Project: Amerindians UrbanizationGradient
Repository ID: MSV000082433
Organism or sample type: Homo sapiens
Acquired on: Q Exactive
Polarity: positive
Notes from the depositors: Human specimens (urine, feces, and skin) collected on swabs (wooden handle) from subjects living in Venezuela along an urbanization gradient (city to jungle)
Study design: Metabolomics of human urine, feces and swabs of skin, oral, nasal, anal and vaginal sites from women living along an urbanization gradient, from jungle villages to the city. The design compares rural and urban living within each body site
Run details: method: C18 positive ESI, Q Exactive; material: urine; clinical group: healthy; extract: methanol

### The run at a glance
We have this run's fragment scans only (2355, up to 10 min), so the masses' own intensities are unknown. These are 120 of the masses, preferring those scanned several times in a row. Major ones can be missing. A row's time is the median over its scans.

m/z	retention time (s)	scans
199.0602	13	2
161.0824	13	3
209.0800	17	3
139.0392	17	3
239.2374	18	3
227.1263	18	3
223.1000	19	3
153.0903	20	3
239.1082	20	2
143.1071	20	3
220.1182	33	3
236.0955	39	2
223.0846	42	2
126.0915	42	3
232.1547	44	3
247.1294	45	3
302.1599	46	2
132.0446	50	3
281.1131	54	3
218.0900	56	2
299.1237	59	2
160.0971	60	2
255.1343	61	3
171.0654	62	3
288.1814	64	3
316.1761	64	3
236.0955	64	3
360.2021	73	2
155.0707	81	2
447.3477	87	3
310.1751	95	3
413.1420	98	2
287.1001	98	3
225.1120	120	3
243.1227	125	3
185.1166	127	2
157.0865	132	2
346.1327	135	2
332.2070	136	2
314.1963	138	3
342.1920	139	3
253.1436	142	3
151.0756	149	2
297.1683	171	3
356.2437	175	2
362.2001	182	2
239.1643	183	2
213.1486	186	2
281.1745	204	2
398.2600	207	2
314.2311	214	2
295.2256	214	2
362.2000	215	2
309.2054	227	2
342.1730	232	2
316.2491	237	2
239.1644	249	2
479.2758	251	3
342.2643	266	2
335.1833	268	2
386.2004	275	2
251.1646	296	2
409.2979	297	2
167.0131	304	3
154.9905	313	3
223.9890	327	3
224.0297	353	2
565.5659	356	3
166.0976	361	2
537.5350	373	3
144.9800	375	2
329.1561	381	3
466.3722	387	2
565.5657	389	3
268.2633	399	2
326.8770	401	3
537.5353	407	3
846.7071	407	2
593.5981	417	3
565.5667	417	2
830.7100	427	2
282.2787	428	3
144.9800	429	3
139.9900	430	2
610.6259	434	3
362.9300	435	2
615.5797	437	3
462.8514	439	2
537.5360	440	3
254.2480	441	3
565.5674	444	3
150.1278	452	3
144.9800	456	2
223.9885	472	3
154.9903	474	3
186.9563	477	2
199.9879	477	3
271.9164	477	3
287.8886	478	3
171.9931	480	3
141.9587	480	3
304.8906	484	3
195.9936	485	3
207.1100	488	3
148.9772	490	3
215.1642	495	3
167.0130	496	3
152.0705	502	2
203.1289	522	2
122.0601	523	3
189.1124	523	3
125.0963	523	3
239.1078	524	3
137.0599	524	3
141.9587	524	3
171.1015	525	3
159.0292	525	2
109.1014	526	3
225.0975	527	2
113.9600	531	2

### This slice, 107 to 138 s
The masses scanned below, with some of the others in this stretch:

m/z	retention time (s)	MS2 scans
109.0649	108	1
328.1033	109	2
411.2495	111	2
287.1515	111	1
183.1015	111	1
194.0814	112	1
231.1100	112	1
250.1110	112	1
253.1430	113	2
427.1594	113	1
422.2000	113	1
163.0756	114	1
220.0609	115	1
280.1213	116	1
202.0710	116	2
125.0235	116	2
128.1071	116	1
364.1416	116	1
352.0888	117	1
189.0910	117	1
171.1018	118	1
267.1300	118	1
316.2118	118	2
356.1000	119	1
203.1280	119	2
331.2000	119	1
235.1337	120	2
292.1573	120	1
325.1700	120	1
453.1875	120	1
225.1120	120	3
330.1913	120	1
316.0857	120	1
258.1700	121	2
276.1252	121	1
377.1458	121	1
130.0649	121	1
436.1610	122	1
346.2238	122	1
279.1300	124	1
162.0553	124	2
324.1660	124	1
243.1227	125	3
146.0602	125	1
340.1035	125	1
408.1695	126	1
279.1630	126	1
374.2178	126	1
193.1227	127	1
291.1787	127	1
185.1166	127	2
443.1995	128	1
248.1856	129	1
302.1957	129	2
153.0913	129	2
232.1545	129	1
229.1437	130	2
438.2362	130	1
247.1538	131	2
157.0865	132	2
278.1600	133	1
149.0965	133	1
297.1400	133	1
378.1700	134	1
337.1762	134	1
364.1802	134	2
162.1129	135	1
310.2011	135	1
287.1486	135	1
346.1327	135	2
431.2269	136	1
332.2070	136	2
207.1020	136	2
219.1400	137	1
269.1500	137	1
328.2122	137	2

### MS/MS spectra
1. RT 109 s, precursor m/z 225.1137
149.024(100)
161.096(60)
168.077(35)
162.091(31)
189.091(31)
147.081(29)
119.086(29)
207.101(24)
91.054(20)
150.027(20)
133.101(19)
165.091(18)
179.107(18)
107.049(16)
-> Ion C12H17O4+, likely [M+H]+ of C12H16O4; structure open. Estimated probability 0.95.
Annotated peaks:
- 207.101 C12H15O3+ (H2O lost)
- 189.091 C12H13O2+ (2 H2O lost)
- 179.107 C11H15O2+ (CH2O2 lost)
- 165.091 C10H13O2+ (C2H4O2 lost)
- 161.096 C11H13O+ (CH2O2 + H2O lost)
- 147.081 C10H11O+ (C2H6O3 lost)
- 133.101 C10H13+ (C2H4O4 lost)
- 119.086 C9H11+
- 107.049 C7H7O+
- 91.054 C7H7+

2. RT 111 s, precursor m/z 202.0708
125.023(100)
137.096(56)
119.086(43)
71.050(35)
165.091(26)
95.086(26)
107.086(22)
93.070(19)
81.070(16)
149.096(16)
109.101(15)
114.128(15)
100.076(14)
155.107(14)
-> Ion C8H12NO5+, likely [M+NH4]+ of C8H8O5; structure open.

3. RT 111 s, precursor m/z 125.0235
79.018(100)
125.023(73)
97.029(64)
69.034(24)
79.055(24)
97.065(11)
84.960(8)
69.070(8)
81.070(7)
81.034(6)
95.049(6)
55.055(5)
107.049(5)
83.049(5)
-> Ion C6H5O3+, likely [M+H]+ of C6H4O3; structure open. Estimated probability 0.75.
Candidates for C6H4O3 [M+H]+, with the chance of each:
- 2,5-Furandicarboxaldehyde, O=Cc1ccc(C=O)o1 (0.03)
- 6-oxopyran-3-carbaldehyde, O=Cc1ccc(=O)oc1 (0.03)
- 2-(5-oxofuran-2-ylidene)acetaldehyde, O=CC=C1C=CC(=O)O1 (0.03)
- 7,8-dioxabicyclo[4.2.0]octa-1,3,5-trien-2-ol, Oc1cccc2ooc12 (0.03)
- none of these (0.88)
Annotated peaks:
- 125.023 C6H5O3+ (precursor)
- 97.029 C5H5O2+ (CO lost)
- 81.034 C5H5O+ (CO2 lost)
- 79.018 C5H3O+ (CH2O2 lost)
- 69.034 C4H5O+ (C2O2 lost)

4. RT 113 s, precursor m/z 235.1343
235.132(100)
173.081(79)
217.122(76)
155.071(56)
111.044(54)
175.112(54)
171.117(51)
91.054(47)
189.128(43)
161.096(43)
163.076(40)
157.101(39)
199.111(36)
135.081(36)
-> The ion is C14H19O3+. A better scan would help confirm this. Estimated probability 0.91.
Annotated peaks:
- 235.132 C14H19O3+ (precursor)
- 217.122 C14H17O2+ (H2O lost)
- 199.111 C14H15O+ (2 H2O lost)
- 189.128 C13H17O+ (CH2O2 lost)
- 175.112 C12H15O+ (C2H4O2 lost)
- 171.117 C13H15+ (CH2O2 + H2O lost)
- 163.076 C10H11O2+ (C4H8O lost)
- 161.096 C11H13O+ (C3H6O2 lost)
- 157.101 C12H13+ (C2H6O3 lost)
- 155.071 C8H11O3+ (C6H8 lost)
- 135.081 C9H11O+
- 111.044 C6H7O2+
- 91.054 C7H7+

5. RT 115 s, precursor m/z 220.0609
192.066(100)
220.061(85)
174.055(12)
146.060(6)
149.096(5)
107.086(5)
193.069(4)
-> Ion C11H10NO4+, likely [M+H]+ of C11H9NO4; structure open. Estimated probability 0.98. Likely class: Quinolines and derivatives.
Candidates for C11H9NO4 [M+H]+, with the chance of each:
- 4-hydroxy-8-methoxyquinoline-2-carboxylic acid, COc1cccc2c(O)cc(C(=O)O)nc12 (0.21)
- 3-hydroxy-1-methyl-4-oxoquinoline-2-carboxylic acid, Cn1c(C(=O)O)c(O)c(=O)c2ccccc21 (0.03)
- none of these (0.76)
Annotated peaks:
- 220.061 C11H10NO4+ (precursor)
- 192.066 C10H10NO3+ (CO lost)
- 174.055 C10H8NO2+ (CH2O2 lost)
- 146.060 C9H8NO+ (C2H2O3 lost)

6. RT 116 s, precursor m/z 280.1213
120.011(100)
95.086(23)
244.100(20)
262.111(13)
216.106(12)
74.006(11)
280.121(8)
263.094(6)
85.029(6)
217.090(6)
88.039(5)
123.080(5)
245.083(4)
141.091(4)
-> Ion C11H22NO5S+, likely [M+H]+ of C11H21NO5S; structure open. Estimated probability 0.99. Likely class: Carboxylic acids and derivatives.
Candidates for C11H21NO5S [M+H]+, with the chance of each:
- CCCCCC(O)C(SCC(N)C(=O)O)C(=O)O (in silico) (0.15)
- none of these (0.85)
Annotated peaks:
- 280.121 C11H22NO5S+ (precursor)
- 263.094 C11H19O5S+ (NH3 lost)
- 262.111 C11H20NO4S+ (H2O lost)
- 244.100 C11H18NO3S+ (2 H2O lost)
- 217.090 C10H17O3S+ (CH5NO2 lost)
- 216.106 C10H18NO2S+ (CH2O2 + H2O lost)
- 141.091 C8H13O2+
- 123.080 C8H11O+
- 120.011 C3H6NO2S+
- 95.086 C7H11+
- 88.039 C3H6NO2+
- 85.029 C4H5O2+
- 74.006 C2H4NS+

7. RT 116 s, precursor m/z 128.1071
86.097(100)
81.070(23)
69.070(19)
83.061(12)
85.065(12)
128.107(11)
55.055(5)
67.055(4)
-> The ion is C7H14NO+. Estimated probability 1.00.
Candidates, with the chance of each:
- 3-Amino-5-methylhexanoic acid, CC(C)CC(N)CC(=O)O as [M+H-H2O]+ (0.24)
- 4-butylazetidin-2-one, CCCCC1CC(=O)N1 as [M+H]+ (0.05)
- 3-Amino-4-methylhexanoic acid, CCC(C)C(N)CC(=O)O as [M+H-H2O]+ (0.04)
- 4-(2-methylpropyl)azetidin-2-one, CC(C)CC1CC(=O)N1 as [M+H]+ (0.03)
- none of these (0.64)
Annotated peaks:
- 128.107 C7H14NO+ (precursor)
- 86.097 C5H12N+ (C2H2O lost)
- 85.065 C5H9O+ (C2H5N lost)
- 81.070 C6H9+ (CH5NO lost)
- 69.070 C5H9+ (C2H5NO lost)
- 67.055 C5H7+ (C2H7NO lost)
- 55.055 C4H7+ (C3H7NO lost)

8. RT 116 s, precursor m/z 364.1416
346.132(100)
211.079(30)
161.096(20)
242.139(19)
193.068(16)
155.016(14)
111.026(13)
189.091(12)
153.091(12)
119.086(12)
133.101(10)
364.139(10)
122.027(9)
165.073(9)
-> Ranked ion formulas (unconfirmed): C15H26NO7S+ 0.55. Top candidate: [M+H]+ of C15H25NO7S. If C15H26NO7S+: fragment formulas: 346.132 C15H24NO6S+, 242.139 C12H20NO4+, 211.079 C11H15O2S+, 193.068 C11H13OS+, 189.091 C12H13O2+, 165.073 C10H13S+, 161.096 C11H13O+, 155.016 C7H7O2S+, 153.091 C9H13O2+, 133.101 C10H13+, 122.027 C3H8NO2S+, 119.086 C9H11+, 111.026 C6H7S+. Mass differences fit H2O to 346.132.

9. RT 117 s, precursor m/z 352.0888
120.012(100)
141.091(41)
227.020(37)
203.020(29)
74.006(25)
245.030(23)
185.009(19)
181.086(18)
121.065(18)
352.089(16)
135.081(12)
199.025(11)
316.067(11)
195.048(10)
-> Ranked ion formulas (unconfirmed): C13H22NO6S2+ 0.84. If C13H22NO6S2+: fragments: 316.067 C13H18NO4S2+, 245.030 C10H13O3S2+, 227.020 C10H11O2S2+, 203.020 C8H11O2S2+, 199.025 C9H11OS2+, 195.048 C10H11O2S+, 181.086 C10H13O3+, 141.091 C8H13O2+, 135.081 C9H11O+, 121.065 C8H9O+, 120.012 C3H6NO2S+, 74.006 C2H4NS+. Mass differences fit 2 H2O to 316.067.

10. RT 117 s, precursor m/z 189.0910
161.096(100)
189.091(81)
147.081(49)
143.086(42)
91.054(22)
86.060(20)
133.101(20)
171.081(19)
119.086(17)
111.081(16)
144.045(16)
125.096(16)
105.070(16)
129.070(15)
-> Comes out with scan 1, and the two masses fit one molecule, C12H16O4, as [M+H]+ there and [M+H-2H2O]+ here. That would make the ion C12H13O2+.
Annotated peaks:
- 189.091 C12H13O2+ (precursor)
- 171.081 C12H11O+ (H2O lost)
- 161.096 C11H13O+ (CO lost)
- 147.081 C10H11O+ (C2H2O lost)
- 143.086 C11H11+ (CH2O2 lost)
- 133.101 C10H13+ (C2O2 lost)
- 129.070 C10H9+ (C2H4O2 lost)
- 119.086 C9H11+ (C3H2O2 lost)
- 105.070 C8H9+ (C4H4O2 lost)
- 91.054 C7H7+ (C5H6O2 lost)

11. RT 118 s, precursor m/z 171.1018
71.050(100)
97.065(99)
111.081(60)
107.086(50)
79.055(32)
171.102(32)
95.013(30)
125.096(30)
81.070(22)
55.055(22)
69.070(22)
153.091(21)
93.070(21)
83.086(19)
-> Ion C9H15O3+, likely [M+H]+ of C9H14O3; structure open. Estimated probability 0.81.
Annotated peaks:
- 171.102 C9H15O3+ (precursor)
- 153.091 C9H13O2+ (H2O lost)
- 125.096 C8H13O+ (CH2O2 lost)
- 111.081 C7H11O+ (C2H4O2 lost)
- 107.086 C8H11+ (CH2O2 + H2O lost)
- 97.065 C6H9O+ (C3H6O2 lost)
- 93.070 C7H9+ (C2H6O3 lost)
- 83.086 C6H11+ (C3H4O3 lost)
- 81.070 C6H9+ (C3H6O3 lost)
- 79.055 C6H7+ (C3H8O3 lost)
- 71.050 C4H7O+
- 69.070 C5H9+
- 55.055 C4H7+

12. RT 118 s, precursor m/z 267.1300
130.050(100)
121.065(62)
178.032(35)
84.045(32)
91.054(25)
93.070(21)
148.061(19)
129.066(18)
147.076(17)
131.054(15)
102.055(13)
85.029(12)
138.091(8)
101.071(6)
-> Ion C11H20N2NaO4+, likely [M+Na]+ of C11H20N2O4; structure open. Estimated probability 0.81. Likely class: Carboxylic acids and derivatives. A better scan would help confirm this.
Candidates for C11H20N2O4 [M+Na]+, with the chance of each:
- hexanoylglutamine, CCCCCC(=O)NC(CCC(N)=O)C(=O)O (0.09)
- isocaproylglutamine, CC(C)CCC(=O)NC(CCC(N)=O)C(=O)O (0.04)
- none of these (0.87)
Annotated peaks:
- 148.061 C5H10NO4+
- 147.076 C5H11N2O3+
- 138.091 C8H12NO+
- 130.050 C5H8NO3+
- 129.066 C5H9N2O2+
- 121.065 C8H9O+
- 102.055 C4H8NO2+
- 101.071 C4H9N2O+
- 93.070 C7H9+
- 91.054 C7H7+
- 85.029 C4H5O2+
- 84.045 C4H6NO+

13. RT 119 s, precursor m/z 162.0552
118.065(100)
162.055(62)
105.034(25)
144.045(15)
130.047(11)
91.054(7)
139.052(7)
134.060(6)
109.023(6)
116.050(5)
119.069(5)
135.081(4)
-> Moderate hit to Indole-3-carboxylic acid, O=C(O)c1c[nH]c2ccccc12; C9H7NO2 as [M+H]+. The formula is firmer than the structure. Belongs to Organoheterocyclic compounds > Indoles and derivatives.
Annotated peaks:
- 162.055 C9H8NO2+ (precursor)
- 144.045 C9H6NO+ (H2O lost)
- 134.060 C8H8NO+ (CO lost)
- 118.065 C8H8N+ (CO2 lost)
- 116.050 C8H6N+ (CH2O2 lost)
- 91.054 C7H7+ (C2HNO2 lost)

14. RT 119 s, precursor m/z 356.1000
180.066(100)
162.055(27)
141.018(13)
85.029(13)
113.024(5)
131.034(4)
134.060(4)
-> Ion C15H18NO9+, likely [M+H]+ of C15H17NO9; structure open. Estimated probability 0.83. Likely class: Organooxygen compounds.
Annotated peaks:
- 180.066 C9H10NO3+
- 162.055 C9H8NO2+
- 141.018 C6H5O4+
- 134.060 C8H8NO+
- 131.034 C5H7O4+
- 113.024 C5H5O3+
- 85.029 C4H5O2+

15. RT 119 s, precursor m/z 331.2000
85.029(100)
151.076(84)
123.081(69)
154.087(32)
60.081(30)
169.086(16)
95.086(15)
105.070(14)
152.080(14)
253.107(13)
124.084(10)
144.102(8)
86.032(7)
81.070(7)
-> Low-mass fragments fit 154.087 C8H12NO2+, 144.102 C7H14NO2+, 123.081 C8H11O+, 105.070 C8H9+, 95.086 C7H11+, 85.029 C4H5O2+, 81.070 C6H9+, 60.081 C3H10N+. Often a marker: 85.029 (the acylcarnitine marker); isomers are possible.

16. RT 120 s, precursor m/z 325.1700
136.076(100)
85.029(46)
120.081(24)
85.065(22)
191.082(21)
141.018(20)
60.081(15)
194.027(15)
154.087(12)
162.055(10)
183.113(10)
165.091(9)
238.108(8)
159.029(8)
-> Low-mass fragments fit 154.087 C8H12NO2+, 136.076 C8H10NO+, 120.081 C8H10N+, 85.065 C5H9O+, 85.029 C4H5O2+, 60.081 C3H10N+. Often a marker: 136.076 (tyrosine immonium), 120.081 (phenylalanine immonium), 85.029 (the acylcarnitine marker); isomers are possible.

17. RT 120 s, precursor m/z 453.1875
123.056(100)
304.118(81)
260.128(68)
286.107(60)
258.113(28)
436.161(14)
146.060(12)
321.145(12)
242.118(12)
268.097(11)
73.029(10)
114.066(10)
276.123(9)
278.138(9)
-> Ranked ion formulas (unconfirmed): C21H29N2O9+ 0.65; C22H33N2O4S2+ 0.28. If C21H29N2O9+: assigned product ions: 436.161 C21H26NO9+, 321.145 C16H21N2O5+, 304.118 C16H18NO5+, 286.107 C16H16NO4+, 278.138 C15H20NO4+, 276.123 C15H18NO4+, 260.128 C15H18NO3+, 258.113 C15H16NO3+, 242.118 C15H16NO2+, 146.060 C9H8NO+, 123.056 C6H7N2O+, 73.029 C3H5O2+. Mass differences fit NH3 to 436.161, C5H8O4 to 321.145.

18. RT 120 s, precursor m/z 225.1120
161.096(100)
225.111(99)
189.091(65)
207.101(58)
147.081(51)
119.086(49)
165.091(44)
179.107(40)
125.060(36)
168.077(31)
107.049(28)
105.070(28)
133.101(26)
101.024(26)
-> The ion is C12H17O4+. Estimated probability 1.00.
Annotated peaks:
- 225.111 C12H17O4+ (precursor)
- 207.101 C12H15O3+ (H2O lost)
- 189.091 C12H13O2+ (2 H2O lost)
- 179.107 C11H15O2+ (CH2O2 lost)
- 165.091 C10H13O2+ (C2H4O2 lost)
- 161.096 C11H13O+ (CH2O2 + H2O lost)
- 147.081 C10H11O+ (C2H6O3 lost)
- 133.101 C10H13+ (C2H4O4 lost)
- 125.060 C7H9O2+
- 119.086 C9H11+
- 107.049 C7H7O+
- 105.070 C8H9+
- 101.024 C4H5O3+

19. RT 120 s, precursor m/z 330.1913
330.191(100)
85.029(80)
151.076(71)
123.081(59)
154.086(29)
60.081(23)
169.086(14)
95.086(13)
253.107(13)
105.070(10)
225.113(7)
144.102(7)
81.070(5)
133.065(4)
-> Lipid: CAR 9:2;O2 (C16H27NO6, [M+H]+).
Annotated peaks:
- 330.191 C16H28NO6+ (precursor)
- 253.107 C13H17O5+
- 225.113 C12H17O4+
- 169.086 C9H13O3+
- 154.086 C8H12NO2+
- 151.076 C9H11O2+
- 144.102 C7H14NO2+
- 133.065 C9H9O+
- 123.081 C8H11O+
- 105.070 C8H9+
- 95.086 C7H11+
- 85.029 C4H5O2+
- 81.070 C6H9+
- 60.081 C3H10N+

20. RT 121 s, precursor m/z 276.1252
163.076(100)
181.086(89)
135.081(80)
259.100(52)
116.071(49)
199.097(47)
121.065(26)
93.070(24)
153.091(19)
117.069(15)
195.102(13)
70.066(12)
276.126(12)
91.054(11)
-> The ion is C12H22NO4S+. Estimated probability 0.99.
Annotated peaks:
- 276.126 C12H22NO4S+ (precursor)
- 259.100 C12H19O4S+ (NH3 lost)
- 199.097 C10H15O4+ (C2H7NS lost)
- 195.102 C11H15O3+
- 181.086 C10H13O3+
- 163.076 C10H11O2+
- 153.091 C9H13O2+
- 135.081 C9H11O+
- 121.065 C8H9O+
- 117.069 C9H9+
- 93.070 C7H9+
- 91.054 C7H7+

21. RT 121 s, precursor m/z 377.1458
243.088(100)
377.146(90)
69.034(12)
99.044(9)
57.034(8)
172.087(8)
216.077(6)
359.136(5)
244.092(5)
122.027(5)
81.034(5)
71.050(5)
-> Putatively Riboflavin (C17H20N4O6, [M+H]+): Cc1cc2nc3c(O)nc(=O)nc-3n(CC(O)C(O)C(O)CO)c2cc1C. Class: Organoheterocyclic compounds > Pteridines and derivatives.
Annotated peaks:
- 377.146 C17H21N4O6+ (precursor)
- 359.136 C17H19N4O5+ (H2O lost)
- 216.077 C11H10N3O2+
- 172.087 C10H10N3+
- 99.044 C5H7O2+
- 81.034 C5H5O+
- 71.050 C4H7O+
- 69.034 C4H5O+
- 57.034 C3H5O+

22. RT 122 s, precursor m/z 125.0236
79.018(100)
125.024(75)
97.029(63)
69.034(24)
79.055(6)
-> Ion C6H5O3+, likely [M+H]+ of C6H4O3; structure open. Estimated probability 0.74.
Candidates for C6H4O3 [M+H]+, with the chance of each:
- 2,5-Furandicarboxaldehyde, O=Cc1ccc(C=O)o1 (0.03)
- 6-oxopyran-3-carbaldehyde, O=Cc1ccc(=O)oc1 (0.03)
- 2-(5-oxofuran-2-ylidene)acetaldehyde, O=CC=C1C=CC(=O)O1 (0.03)
- 7,8-dioxabicyclo[4.2.0]octa-1,3,5-trien-2-ol, Oc1cccc2ooc12 (0.03)
- none of these (0.88)
Annotated peaks:
- 125.024 C6H5O3+ (precursor)
- 97.029 C5H5O2+ (CO lost)
- 79.018 C5H3O+ (CH2O2 lost)
- 69.034 C4H5O+ (C2O2 lost)

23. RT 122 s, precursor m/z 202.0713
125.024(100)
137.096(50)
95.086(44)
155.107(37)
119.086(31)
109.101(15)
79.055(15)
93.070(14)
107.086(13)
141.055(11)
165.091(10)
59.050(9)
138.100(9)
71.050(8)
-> Ion C8H12NO5+, likely [M+NH4]+ of C8H8O5; structure open. Estimated probability 0.89.
Candidates for C8H8O5 [M+NH4]+, with the chance of each:
- 5-acetoxymethyl-2-furancarboxylic acid, CC(=O)OCc1ccc(C(=O)O)o1 (0.13)
- none of these (0.87)
Annotated peaks:
- 141.055 C7H9O3+ (CH3NO2 lost)
- 125.024 C6H5O3+ (C2H7NO2 lost)
- 95.086 C7H11+
- 93.070 C7H9+
- 79.055 C6H7+
- 71.050 C4H7O+
- 59.050 C3H7O+

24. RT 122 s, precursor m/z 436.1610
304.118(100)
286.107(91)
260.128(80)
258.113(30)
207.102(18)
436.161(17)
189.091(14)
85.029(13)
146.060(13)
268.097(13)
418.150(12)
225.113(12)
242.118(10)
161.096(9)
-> The ion is C21H26NO9+. Estimated probability 0.94.
Annotated peaks:
- 436.161 C21H26NO9+ (precursor)
- 418.150 C21H24NO8+ (H2O lost)
- 304.118 C16H18NO5+
- 286.107 C16H16NO4+
- 268.097 C16H14NO3+
- 260.128 C15H18NO3+
- 258.113 C15H16NO3+
- 242.118 C15H16NO2+
- 225.113 C12H17O4+
- 207.102 C12H15O3+
- 189.091 C12H13O2+
- 161.096 C11H13O+
- 146.060 C9H8NO+
- 85.029 C4H5O2+

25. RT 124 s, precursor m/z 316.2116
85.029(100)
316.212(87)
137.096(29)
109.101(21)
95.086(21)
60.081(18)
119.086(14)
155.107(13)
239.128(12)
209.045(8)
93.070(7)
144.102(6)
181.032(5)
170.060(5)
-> Lipid: CAR 9:1;O (C16H29NO5, [M+H]+).
Annotated peaks:
- 316.212 C16H30NO5+ (precursor)
- 239.128 C13H19O4+
- 155.107 C9H15O2+
- 144.102 C7H14NO2+
- 137.096 C9H13O+
- 119.086 C9H11+
- 109.101 C8H13+
- 95.086 C7H11+
- 93.070 C7H9+
- 85.029 C4H5O2+
- 60.081 C3H10N+

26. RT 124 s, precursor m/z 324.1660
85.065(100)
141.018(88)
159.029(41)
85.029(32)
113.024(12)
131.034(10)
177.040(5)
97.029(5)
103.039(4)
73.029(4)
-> Ion C13H26NO8+, likely [M+NH4]+ of C13H22O8; structure open. Estimated probability 0.99. Likely class: Organooxygen compounds.
Annotated peaks:
- 177.040 C6H9O6+
- 159.029 C6H7O5+
- 141.018 C6H5O4+
- 131.034 C5H7O4+
- 113.024 C5H5O3+
- 103.039 C4H7O3+
- 97.029 C5H5O2+
- 85.065 C5H9O+
- 85.029 C4H5O2+
- 73.029 C3H5O2+

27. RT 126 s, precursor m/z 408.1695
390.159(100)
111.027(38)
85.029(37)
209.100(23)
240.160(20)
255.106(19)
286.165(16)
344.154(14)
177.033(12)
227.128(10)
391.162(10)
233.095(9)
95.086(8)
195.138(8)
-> Ranked ion formulas (unconfirmed): C17H30NO8S+ 0.45. Mass differences fit H2O to 390.159, CH2O2 + H2O to 344.154. Low-mass fragments fit 95.086 C7H11+, 85.029 C4H5O2+.

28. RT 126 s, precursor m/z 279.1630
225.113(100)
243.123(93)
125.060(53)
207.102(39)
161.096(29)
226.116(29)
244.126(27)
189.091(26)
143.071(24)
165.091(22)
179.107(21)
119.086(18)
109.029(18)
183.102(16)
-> Low-mass fragments fit 119.086 C9H11+.

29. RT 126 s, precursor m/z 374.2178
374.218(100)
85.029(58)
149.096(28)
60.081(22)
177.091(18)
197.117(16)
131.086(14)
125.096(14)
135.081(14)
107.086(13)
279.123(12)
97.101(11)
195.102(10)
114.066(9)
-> Ion C18H32NO7+, likely [M+H]+ of C18H31NO7; structure open. Estimated probability 0.78.
Annotated peaks:
- 374.218 C18H32NO7+ (precursor)
- 279.123 C15H19O5+
- 197.117 C11H17O3+
- 195.102 C11H15O3+
- 177.091 C11H13O2+
- 149.096 C10H13O+
- 135.081 C9H11O+
- 131.086 C10H11+
- 125.096 C8H13O+
- 107.086 C8H11+
- 97.101 C7H13+
- 85.029 C4H5O2+
- 60.081 C3H10N+

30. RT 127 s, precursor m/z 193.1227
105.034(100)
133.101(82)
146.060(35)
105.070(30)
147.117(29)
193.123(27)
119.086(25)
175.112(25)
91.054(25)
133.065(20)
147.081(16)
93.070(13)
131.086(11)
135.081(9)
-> [M+H-H2O]+ of C12H18O3; probably Jasmonic acid, CCC=CCC1C(=O)CCC1CC(=O)O or a near isomer. Estimated probability 0.78.
Candidates for C12H18O3 [M+H-H2O]+, with the chance of each:
- Jasmonic acid, CCC=CCC1C(=O)CCC1CC(=O)O (0.22)
- none of these (0.78)
Annotated peaks:
- 193.123 C12H17O2+ (precursor)
- 175.112 C12H15O+ (H2O lost)
- 147.117 C11H15+ (CH2O2 lost)
- 147.081 C10H11O+ (C2H6O lost)
- 135.081 C9H11O+ (C3H6O lost)
- 133.101 C10H13+ (C2H4O2 lost)
- 133.065 C9H9O+ (C3H8O lost)
- 131.086 C10H11+ (C2H6O2 lost)
- 119.086 C9H11+ (C3H6O2 lost)
- 105.070 C8H9+ (C4H8O2 lost)
- 105.034 C7H5O+ (C5H12O lost)
- 93.070 C7H9+
- 91.054 C7H7+

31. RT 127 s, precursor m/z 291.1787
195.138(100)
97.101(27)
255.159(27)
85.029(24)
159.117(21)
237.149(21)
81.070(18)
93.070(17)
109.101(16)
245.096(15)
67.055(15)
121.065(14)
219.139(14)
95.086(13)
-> Ion C14H27O6+, likely [M+H]+ of C14H26O6; structure open. Estimated probability 0.88.
Annotated peaks:
- 255.159 C14H23O4+ (2 H2O lost)
- 237.149 C14H21O3+ (3 H2O lost)
- 219.139 C14H19O2+
- 195.138 C12H19O2+
- 159.117 C12H15+
- 121.065 C8H9O+
- 109.101 C8H13+
- 97.101 C7H13+
- 95.086 C7H11+
- 93.070 C7H9+
- 85.029 C4H5O2+
- 81.070 C6H9+
- 67.055 C5H7+

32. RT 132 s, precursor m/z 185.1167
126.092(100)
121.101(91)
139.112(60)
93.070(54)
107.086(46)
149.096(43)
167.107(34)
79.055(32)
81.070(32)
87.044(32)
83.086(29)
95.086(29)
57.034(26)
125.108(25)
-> Mass differences fit H2O to 167.107, 2 H2O to 149.096, CH2O2 to 139.112, CH2O2 + H2O to 121.101. Low-mass fragments fit 139.112 C9H15O+, 126.092 C7H12NO+, 125.108 C7H13N2+, 121.101 C9H13+, 107.086 C8H11+, 95.086 C7H11+, 93.070 C7H9+, 87.044 C4H7O2+, 83.086 C6H11+, 81.070 C6H9+, 79.055 C6H7+, 57.034 C3H5O+.

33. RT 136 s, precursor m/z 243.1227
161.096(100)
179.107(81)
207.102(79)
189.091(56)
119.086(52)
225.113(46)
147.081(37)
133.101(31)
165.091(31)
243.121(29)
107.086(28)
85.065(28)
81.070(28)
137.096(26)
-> The ion is C12H19O5+. Estimated probability 1.00.
Annotated peaks:
- 243.121 C12H19O5+ (precursor)
- 225.113 C12H17O4+ (H2O lost)
- 207.102 C12H15O3+ (2 H2O lost)
- 189.091 C12H13O2+ (3 H2O lost)
- 179.107 C11H15O2+ (CH2O2 + H2O lost)
- 165.091 C10H13O2+ (C2H6O3 lost)
- 161.096 C11H13O+
- 147.081 C10H11O+
- 137.096 C9H13O+
- 133.101 C10H13+
- 119.086 C9H11+
- 107.086 C8H11+
- 85.065 C5H9O+
- 81.070 C6H9+

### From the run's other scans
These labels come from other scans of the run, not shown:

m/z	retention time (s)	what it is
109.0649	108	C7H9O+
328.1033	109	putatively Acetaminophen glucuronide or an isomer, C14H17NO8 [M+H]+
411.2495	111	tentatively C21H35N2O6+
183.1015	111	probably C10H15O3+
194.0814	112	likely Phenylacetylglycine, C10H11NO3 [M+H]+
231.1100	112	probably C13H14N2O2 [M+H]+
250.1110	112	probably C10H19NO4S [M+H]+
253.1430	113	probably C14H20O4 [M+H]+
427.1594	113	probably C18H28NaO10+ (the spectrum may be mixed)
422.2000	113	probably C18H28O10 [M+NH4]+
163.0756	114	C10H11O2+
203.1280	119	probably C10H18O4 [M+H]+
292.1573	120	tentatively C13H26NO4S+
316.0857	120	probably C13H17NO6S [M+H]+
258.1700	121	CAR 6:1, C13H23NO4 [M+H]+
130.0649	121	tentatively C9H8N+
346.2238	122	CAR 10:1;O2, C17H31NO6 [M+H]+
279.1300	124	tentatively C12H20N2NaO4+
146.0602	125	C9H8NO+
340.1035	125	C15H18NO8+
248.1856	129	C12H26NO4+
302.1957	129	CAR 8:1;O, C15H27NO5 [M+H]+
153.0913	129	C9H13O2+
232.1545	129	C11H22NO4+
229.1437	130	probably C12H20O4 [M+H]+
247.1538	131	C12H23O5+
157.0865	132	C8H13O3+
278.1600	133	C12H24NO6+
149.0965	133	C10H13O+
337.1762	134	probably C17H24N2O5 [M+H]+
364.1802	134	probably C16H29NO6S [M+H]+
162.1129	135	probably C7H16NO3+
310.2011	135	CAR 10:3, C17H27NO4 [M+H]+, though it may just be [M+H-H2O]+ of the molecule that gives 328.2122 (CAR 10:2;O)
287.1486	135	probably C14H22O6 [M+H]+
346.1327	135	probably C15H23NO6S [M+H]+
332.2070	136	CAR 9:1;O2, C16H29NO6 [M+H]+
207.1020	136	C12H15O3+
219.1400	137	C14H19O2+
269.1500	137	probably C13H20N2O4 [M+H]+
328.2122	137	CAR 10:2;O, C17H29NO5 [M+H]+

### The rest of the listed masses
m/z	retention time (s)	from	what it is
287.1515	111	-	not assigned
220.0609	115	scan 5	probably C11H9NO4 [M+H]+
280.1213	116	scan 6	probably C11H21NO5S [M+H]+
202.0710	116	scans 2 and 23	probably C8H8O5 [M+NH4]+
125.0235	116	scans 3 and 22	probably C6H4O3 [M+H]+
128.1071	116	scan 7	C7H14NO+
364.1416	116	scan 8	not assigned
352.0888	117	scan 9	not assigned
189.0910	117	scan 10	C12H13O2+
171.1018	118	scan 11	probably C9H14O3 [M+H]+
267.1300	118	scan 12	probably C11H20N2O4 [M+Na]+
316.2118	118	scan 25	CAR 9:1;O, C16H29NO5 [M+H]+
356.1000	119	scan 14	probably C15H17NO9 [M+H]+
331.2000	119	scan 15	not assigned
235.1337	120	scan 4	probably C14H19O3+
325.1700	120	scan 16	not assigned
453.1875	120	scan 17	not assigned
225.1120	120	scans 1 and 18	probably C12H16O4 [M+H]+
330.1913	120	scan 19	CAR 9:2;O2, C16H27NO6 [M+H]+
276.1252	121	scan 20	C12H22NO4S+
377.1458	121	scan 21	putatively Riboflavin, C17H20N4O6 [M+H]+
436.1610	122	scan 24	C21H26NO9+
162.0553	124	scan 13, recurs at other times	tentatively Indole-3-carboxylic acid or an isomer, C9H7NO2 [M+H]+ (perhaps background, or a peak's tail)
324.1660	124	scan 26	probably C13H22O8 [M+NH4]+
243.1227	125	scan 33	C12H19O5+
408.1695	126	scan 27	not assigned
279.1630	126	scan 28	not assigned
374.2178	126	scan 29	probably C18H31NO7 [M+H]+
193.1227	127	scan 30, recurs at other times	likely Jasmonic acid or an isomer, C12H18O3 [M+H-H2O]+ (perhaps background, or a peak's tail)
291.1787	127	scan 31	probably C14H26O6 [M+H]+
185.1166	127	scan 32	not assigned
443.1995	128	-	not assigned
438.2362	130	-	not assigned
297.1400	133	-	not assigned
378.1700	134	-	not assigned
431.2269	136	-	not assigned